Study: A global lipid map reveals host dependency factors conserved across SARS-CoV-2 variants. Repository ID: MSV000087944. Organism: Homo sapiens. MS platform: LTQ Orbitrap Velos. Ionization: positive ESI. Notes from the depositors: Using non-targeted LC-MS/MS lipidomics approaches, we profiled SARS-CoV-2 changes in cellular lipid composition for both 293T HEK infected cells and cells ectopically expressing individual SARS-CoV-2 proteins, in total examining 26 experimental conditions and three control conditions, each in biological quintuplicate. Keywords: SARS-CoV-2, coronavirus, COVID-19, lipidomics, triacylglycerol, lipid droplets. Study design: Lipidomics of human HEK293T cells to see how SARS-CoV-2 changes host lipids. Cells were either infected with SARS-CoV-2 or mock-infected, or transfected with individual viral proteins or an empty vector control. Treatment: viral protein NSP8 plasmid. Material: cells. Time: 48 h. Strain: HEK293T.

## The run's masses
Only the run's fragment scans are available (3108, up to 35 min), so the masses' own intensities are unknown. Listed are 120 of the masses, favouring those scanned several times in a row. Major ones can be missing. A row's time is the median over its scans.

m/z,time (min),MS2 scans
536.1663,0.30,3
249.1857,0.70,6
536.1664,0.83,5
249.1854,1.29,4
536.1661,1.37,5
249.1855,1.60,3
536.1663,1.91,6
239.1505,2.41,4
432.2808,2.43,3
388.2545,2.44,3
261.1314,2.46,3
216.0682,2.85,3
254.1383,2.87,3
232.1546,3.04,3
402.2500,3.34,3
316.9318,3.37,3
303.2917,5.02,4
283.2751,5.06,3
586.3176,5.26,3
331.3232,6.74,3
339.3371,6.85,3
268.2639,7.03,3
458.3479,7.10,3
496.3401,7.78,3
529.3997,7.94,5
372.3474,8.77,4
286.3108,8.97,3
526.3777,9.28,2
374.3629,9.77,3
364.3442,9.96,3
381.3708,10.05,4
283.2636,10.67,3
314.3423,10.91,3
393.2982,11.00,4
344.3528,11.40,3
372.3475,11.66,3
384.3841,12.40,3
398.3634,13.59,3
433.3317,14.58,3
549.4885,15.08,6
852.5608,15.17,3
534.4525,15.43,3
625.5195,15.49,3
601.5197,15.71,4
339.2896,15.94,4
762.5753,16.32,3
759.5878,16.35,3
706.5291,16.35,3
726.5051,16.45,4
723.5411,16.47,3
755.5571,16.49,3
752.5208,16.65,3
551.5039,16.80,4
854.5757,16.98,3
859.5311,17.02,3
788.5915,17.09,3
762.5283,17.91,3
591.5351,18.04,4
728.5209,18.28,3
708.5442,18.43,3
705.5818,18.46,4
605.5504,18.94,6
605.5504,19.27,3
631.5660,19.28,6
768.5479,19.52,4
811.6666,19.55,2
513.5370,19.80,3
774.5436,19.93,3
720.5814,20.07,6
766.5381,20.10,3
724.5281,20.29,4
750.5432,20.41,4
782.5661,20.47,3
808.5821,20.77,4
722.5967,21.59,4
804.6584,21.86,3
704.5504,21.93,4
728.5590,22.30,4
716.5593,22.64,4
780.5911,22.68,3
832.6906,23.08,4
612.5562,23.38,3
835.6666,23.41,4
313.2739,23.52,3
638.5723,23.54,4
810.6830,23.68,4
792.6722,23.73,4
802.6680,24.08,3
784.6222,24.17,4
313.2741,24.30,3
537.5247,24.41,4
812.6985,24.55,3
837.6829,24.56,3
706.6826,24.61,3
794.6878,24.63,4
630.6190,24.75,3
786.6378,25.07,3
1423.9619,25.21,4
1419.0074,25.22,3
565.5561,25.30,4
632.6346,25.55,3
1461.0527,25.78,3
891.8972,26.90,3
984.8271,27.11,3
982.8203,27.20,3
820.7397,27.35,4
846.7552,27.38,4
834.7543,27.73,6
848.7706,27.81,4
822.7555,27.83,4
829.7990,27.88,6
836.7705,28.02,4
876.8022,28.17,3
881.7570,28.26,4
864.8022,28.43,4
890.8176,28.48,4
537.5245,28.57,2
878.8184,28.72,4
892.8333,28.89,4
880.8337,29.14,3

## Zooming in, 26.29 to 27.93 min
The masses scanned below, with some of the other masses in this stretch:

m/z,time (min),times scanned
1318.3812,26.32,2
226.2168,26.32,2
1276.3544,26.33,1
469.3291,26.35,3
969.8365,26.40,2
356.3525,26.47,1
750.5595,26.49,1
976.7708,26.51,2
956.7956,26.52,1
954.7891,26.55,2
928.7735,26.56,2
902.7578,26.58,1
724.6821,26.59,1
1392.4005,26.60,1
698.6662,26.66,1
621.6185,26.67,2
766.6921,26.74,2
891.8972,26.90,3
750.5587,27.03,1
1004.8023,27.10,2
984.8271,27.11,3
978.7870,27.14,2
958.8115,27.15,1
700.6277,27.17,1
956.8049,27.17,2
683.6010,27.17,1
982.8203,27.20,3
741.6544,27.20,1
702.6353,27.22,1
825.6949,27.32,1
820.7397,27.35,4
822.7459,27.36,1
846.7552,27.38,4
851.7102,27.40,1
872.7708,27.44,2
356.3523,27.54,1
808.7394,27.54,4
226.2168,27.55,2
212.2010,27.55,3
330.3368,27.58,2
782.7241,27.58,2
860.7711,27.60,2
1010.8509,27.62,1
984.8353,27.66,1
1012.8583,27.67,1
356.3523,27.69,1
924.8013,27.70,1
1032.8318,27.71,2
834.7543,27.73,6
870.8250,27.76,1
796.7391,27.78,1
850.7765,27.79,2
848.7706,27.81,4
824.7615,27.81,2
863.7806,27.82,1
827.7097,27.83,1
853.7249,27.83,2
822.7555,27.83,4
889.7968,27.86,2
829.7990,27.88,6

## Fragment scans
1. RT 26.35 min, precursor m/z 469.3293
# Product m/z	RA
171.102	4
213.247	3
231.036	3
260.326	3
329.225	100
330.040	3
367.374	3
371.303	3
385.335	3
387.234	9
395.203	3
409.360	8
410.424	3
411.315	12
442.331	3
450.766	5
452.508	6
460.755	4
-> Best ion formula, uncertain: C28H46NaO4+. This scan alone may not settle the call.

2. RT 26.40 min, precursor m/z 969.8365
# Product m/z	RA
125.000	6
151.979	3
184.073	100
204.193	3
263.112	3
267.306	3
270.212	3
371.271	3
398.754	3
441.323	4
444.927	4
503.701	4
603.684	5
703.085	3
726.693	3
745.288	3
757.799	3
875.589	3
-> A weak lead: SM 52:2;O3, C57H113N2O7P, [M+H]+. Confidence 0.51.
Fragment ions: 125.000 C2H6O4P+ | 184.073 C5H15NO4P+

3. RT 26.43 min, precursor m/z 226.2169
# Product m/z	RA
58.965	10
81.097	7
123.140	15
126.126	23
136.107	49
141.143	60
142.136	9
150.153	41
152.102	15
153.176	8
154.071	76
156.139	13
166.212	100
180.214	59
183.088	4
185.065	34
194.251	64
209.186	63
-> Best ion formula, uncertain: C14H28NO+. This scan alone may not settle the call. Some main peaks are unassigned, so the spectrum may be mixed.

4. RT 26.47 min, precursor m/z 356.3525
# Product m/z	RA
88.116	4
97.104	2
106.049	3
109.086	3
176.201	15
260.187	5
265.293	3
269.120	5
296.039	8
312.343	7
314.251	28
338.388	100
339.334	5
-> Best ion formula, uncertain: C22H46NO2+. Some main peaks are unassigned, so the spectrum may be mixed.

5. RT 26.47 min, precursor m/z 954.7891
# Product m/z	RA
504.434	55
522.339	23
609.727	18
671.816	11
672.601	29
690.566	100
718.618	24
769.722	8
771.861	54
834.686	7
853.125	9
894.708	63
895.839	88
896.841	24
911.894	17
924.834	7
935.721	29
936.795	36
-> Best ion formula, uncertain: C56H109NO8P+.

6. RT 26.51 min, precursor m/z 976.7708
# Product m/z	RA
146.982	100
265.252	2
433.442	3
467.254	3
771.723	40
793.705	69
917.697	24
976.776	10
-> A weak lead: PC 48:2, C56H108NO8P, [M+Na]+. Confidence 0.61.
Fragment ions: 146.982 C2H5NaO4P+ | 917.697 C53H99NaO8P+ | 976.776 C56H108NNaO8P+ precursor

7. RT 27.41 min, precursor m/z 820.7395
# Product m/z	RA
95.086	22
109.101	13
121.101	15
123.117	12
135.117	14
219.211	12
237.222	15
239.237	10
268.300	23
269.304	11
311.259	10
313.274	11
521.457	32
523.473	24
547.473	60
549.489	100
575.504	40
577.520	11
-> Ion formula C51H98NO6+; adduct and structure open. Confidence 1.00.
Fragment ions: 95.086 C7H11+ | 109.101 C8H13+ | 121.101 C9H13+ | 123.117 C9H15+ | 135.117 C10H15+ | 219.211 C16H27+ | 237.222 C16H29O+ | 239.237 C16H31O+ | 268.300 C18H38N+ | 311.259 C19H35O3+ | 313.274 C19H37O3+ | 521.457 C33H61O4+ | 523.473 C33H63O4+ | 547.473 C35H63O4+ | 549.489 C35H65O4+ | 575.504 C37H67O4+ | 577.520 C37H69O4+

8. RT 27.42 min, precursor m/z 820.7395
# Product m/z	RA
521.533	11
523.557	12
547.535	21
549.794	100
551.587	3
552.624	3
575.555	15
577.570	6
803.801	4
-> Best ion formula, uncertain: C51H98NO6+. This scan alone may not settle the call. Some main peaks are unassigned, so the spectrum may be mixed.

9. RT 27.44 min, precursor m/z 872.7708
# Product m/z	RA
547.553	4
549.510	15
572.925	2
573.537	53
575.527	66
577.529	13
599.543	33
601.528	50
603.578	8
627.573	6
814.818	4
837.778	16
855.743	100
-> Ion formula C55H102NO6+; adduct and structure open. Confidence 1.00.
Fragment ions: 575.527 C34H71O6+ | 599.543 C40H71O3+ | 627.573 C42H75O3+ | 855.743 C55H99O6+

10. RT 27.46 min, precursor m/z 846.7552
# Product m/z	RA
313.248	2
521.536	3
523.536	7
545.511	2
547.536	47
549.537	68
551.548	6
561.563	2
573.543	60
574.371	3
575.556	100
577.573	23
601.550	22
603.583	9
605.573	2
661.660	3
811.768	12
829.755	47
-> Ion formula C53H100NO6+; adduct and structure open. This scan alone may not settle the call.

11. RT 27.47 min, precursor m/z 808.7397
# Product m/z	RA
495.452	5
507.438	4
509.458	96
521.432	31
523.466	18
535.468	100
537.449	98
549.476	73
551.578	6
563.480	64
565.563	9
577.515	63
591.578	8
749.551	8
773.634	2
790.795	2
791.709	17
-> Ion formula C50H98NO6+; adduct and structure open.

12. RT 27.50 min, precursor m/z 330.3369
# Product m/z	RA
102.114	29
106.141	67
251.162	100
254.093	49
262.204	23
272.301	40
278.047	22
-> Best ion formula, uncertain: C20H44NO2+. Some main peaks are unassigned, so the spectrum may be mixed.

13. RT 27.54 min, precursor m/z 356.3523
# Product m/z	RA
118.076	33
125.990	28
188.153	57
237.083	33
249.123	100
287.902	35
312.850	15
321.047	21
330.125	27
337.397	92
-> Best ion formula, uncertain: C22H46NO2+. Some main peaks are unassigned, so the spectrum may be mixed.

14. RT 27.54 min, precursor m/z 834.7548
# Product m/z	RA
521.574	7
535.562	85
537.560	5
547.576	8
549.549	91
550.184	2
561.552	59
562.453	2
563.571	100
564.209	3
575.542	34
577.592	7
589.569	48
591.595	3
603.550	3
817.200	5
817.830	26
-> Best ion formula, uncertain: C52H100NO6+. This scan alone may not settle the call.

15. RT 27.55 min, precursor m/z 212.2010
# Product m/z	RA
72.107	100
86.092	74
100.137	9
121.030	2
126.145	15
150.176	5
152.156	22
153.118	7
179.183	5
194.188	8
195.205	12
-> Best ion formula, uncertain: C13H26NO+. Some main peaks are unassigned, so the spectrum may be mixed.

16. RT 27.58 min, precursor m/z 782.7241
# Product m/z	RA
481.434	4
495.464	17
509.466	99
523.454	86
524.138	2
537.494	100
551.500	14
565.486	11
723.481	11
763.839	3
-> Ion formula C48H96NO6+; adduct and structure open. This scan alone may not settle the call.

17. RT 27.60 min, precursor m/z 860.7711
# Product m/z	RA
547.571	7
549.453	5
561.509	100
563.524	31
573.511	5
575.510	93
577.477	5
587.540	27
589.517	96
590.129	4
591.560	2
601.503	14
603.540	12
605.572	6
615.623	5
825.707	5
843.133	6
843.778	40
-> C54H102NO6+; most likely C54H98O6 as [M+NH4]+. No structure assigned.

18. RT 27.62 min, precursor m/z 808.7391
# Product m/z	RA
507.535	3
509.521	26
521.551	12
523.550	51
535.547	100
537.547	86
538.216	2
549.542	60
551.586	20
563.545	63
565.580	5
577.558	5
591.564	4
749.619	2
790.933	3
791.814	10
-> Ion formula C50H98NO6+; adduct and structure open. This scan alone may not settle the call.

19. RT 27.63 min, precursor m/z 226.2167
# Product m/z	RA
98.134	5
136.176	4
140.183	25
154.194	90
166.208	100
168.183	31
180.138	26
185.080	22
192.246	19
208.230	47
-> Best ion formula, uncertain: C14H28NO+. This scan alone may not settle the call. Some main peaks are unassigned, so the spectrum may be mixed.

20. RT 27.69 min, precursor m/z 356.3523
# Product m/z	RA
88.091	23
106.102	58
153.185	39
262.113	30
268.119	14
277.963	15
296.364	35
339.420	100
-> Best ion formula, uncertain: C22H46NO2+. Some main peaks are unassigned, so the spectrum may be mixed.

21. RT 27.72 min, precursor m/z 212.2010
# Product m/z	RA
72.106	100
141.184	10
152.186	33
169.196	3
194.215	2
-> Best ion formula, uncertain: C13H26NO+. Some main peaks are unassigned, so the spectrum may be mixed.

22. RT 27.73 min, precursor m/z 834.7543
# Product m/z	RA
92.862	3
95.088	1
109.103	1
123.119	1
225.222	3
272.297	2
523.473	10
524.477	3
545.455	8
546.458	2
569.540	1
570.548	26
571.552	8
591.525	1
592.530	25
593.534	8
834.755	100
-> Best ion formula, uncertain: C52H100NO6+. This scan alone may not settle the call. Confidence 0.77.
Fragment ions: 225.222 C15H29O+ | 523.473 C33H63O4+ | 570.548 C35H72NO4+ | 592.530 C37H70NO4+ | 834.755 C52H100NO6+ precursor

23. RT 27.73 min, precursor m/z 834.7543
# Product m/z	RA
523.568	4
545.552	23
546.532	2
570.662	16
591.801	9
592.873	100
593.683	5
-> Best ion formula, uncertain: C52H100NO6+. This scan alone may not settle the call. Some main peaks are unassigned, so the spectrum may be mixed.

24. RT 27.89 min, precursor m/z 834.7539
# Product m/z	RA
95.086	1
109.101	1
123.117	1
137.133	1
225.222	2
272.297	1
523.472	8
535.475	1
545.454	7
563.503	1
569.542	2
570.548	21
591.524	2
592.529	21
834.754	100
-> Best ion formula, uncertain: C52H100NO6+. Confidence 0.77. Likely class: Glycerolipids. This scan alone may not settle the call.
Fragment ions: 95.086 C7H11+ | 109.101 C8H13+ | 225.222 C15H29O+ | 523.472 C33H63O4+ | 563.503 C36H67O4+ | 570.548 C35H72NO4+ | 592.529 C37H70NO4+ | 834.754 C52H100NO6+ precursor

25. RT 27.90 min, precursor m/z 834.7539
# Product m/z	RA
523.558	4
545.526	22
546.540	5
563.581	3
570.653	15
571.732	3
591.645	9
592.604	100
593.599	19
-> Best ion formula, uncertain: C52H100NO6+. Confidence 0.77. Likely class: Glycerolipids.
Fragment ions: 591.645 C41H83O+ | 592.604 C39H78NO2+

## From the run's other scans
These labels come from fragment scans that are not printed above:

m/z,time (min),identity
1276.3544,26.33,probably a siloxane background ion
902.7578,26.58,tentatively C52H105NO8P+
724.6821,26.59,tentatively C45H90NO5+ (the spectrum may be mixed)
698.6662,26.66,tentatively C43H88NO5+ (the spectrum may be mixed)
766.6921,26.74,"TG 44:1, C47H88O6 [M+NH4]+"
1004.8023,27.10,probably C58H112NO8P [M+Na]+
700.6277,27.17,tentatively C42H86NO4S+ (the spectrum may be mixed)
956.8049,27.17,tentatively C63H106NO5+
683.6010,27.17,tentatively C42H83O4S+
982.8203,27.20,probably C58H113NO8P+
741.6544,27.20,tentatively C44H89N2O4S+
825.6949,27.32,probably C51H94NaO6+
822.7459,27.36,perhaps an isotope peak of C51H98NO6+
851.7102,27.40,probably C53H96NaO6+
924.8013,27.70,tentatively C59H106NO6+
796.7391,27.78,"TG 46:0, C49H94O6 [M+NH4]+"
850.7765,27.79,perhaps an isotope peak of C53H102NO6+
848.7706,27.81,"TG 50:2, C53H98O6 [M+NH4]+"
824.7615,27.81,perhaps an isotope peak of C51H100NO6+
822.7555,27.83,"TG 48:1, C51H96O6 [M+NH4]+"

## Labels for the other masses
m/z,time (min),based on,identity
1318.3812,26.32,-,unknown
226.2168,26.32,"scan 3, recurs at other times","tentatively C14H28NO+ (the spectrum may be mixed) (perhaps background, or a peak's tail)"
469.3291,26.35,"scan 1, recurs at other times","tentatively C28H46NaO4+ (perhaps background, or a peak's tail)"
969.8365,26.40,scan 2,"tentatively SM 52:2;O3, C57H113N2O7P [M+H]+"
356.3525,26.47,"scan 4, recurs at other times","tentatively C22H46NO2+ (the spectrum may be mixed) (perhaps background, or a peak's tail)"
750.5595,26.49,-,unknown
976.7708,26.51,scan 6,"tentatively PC 48:2, C56H108NO8P [M+Na]+"
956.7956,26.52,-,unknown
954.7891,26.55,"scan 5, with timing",probably [M+H]+ of the molecule that gives 976.7708 (tentatively PC 48:2)
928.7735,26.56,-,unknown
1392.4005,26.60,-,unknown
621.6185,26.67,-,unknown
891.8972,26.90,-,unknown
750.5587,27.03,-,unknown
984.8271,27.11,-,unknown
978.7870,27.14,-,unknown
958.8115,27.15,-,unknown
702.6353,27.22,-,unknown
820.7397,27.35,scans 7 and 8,C51H98NO6+
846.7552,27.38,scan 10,probably C53H100NO6+
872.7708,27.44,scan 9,C55H102NO6+
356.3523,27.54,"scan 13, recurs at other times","tentatively C22H46NO2+ (the spectrum may be mixed) (perhaps background, or a peak's tail)"
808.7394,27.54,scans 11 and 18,probably C50H98NO6+
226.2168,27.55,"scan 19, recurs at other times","tentatively C14H28NO+ (the spectrum may be mixed) (perhaps background, or a peak's tail)"
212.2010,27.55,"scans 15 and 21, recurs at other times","tentatively C13H26NO+ (the spectrum may be mixed) (perhaps background, or a peak's tail)"
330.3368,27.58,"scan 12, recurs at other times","tentatively C20H44NO2+ (the spectrum may be mixed) (perhaps background, or a peak's tail)"
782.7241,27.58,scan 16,probably C48H96NO6+
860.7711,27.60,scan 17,probably C54H98O6 [M+NH4]+
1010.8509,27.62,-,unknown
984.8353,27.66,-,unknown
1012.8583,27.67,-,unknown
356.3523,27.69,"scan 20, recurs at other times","tentatively C22H46NO2+ (the spectrum may be mixed) (perhaps background, or a peak's tail)"
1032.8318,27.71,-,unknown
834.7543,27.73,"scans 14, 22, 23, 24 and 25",tentatively C52H100NO6+
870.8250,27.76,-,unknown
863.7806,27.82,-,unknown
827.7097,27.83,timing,probably [M+Na]+ of the molecule that gives 822.7555 (TG 48:1)
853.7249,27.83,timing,probably [M+Na]+ of the molecule that gives 848.7706 (TG 50:2)
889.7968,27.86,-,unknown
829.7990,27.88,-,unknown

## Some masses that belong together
- At 26.51 min, 2 masses probably come from one molecule, tentatively PC 48:2 (C56H108NO8P): 976.7708 [M+Na]+ and 954.7891 [M+H]+.
- At 27.81 min, 2 masses probably come from one molecule, TG 50:2 (C53H98O6): 848.7706 [M+NH4]+ and 853.7249 [M+Na]+.
- At 27.83 min, 2 masses probably come from one molecule, TG 48:1 (C51H96O6): 822.7555 [M+NH4]+ and 827.7097 [M+Na]+.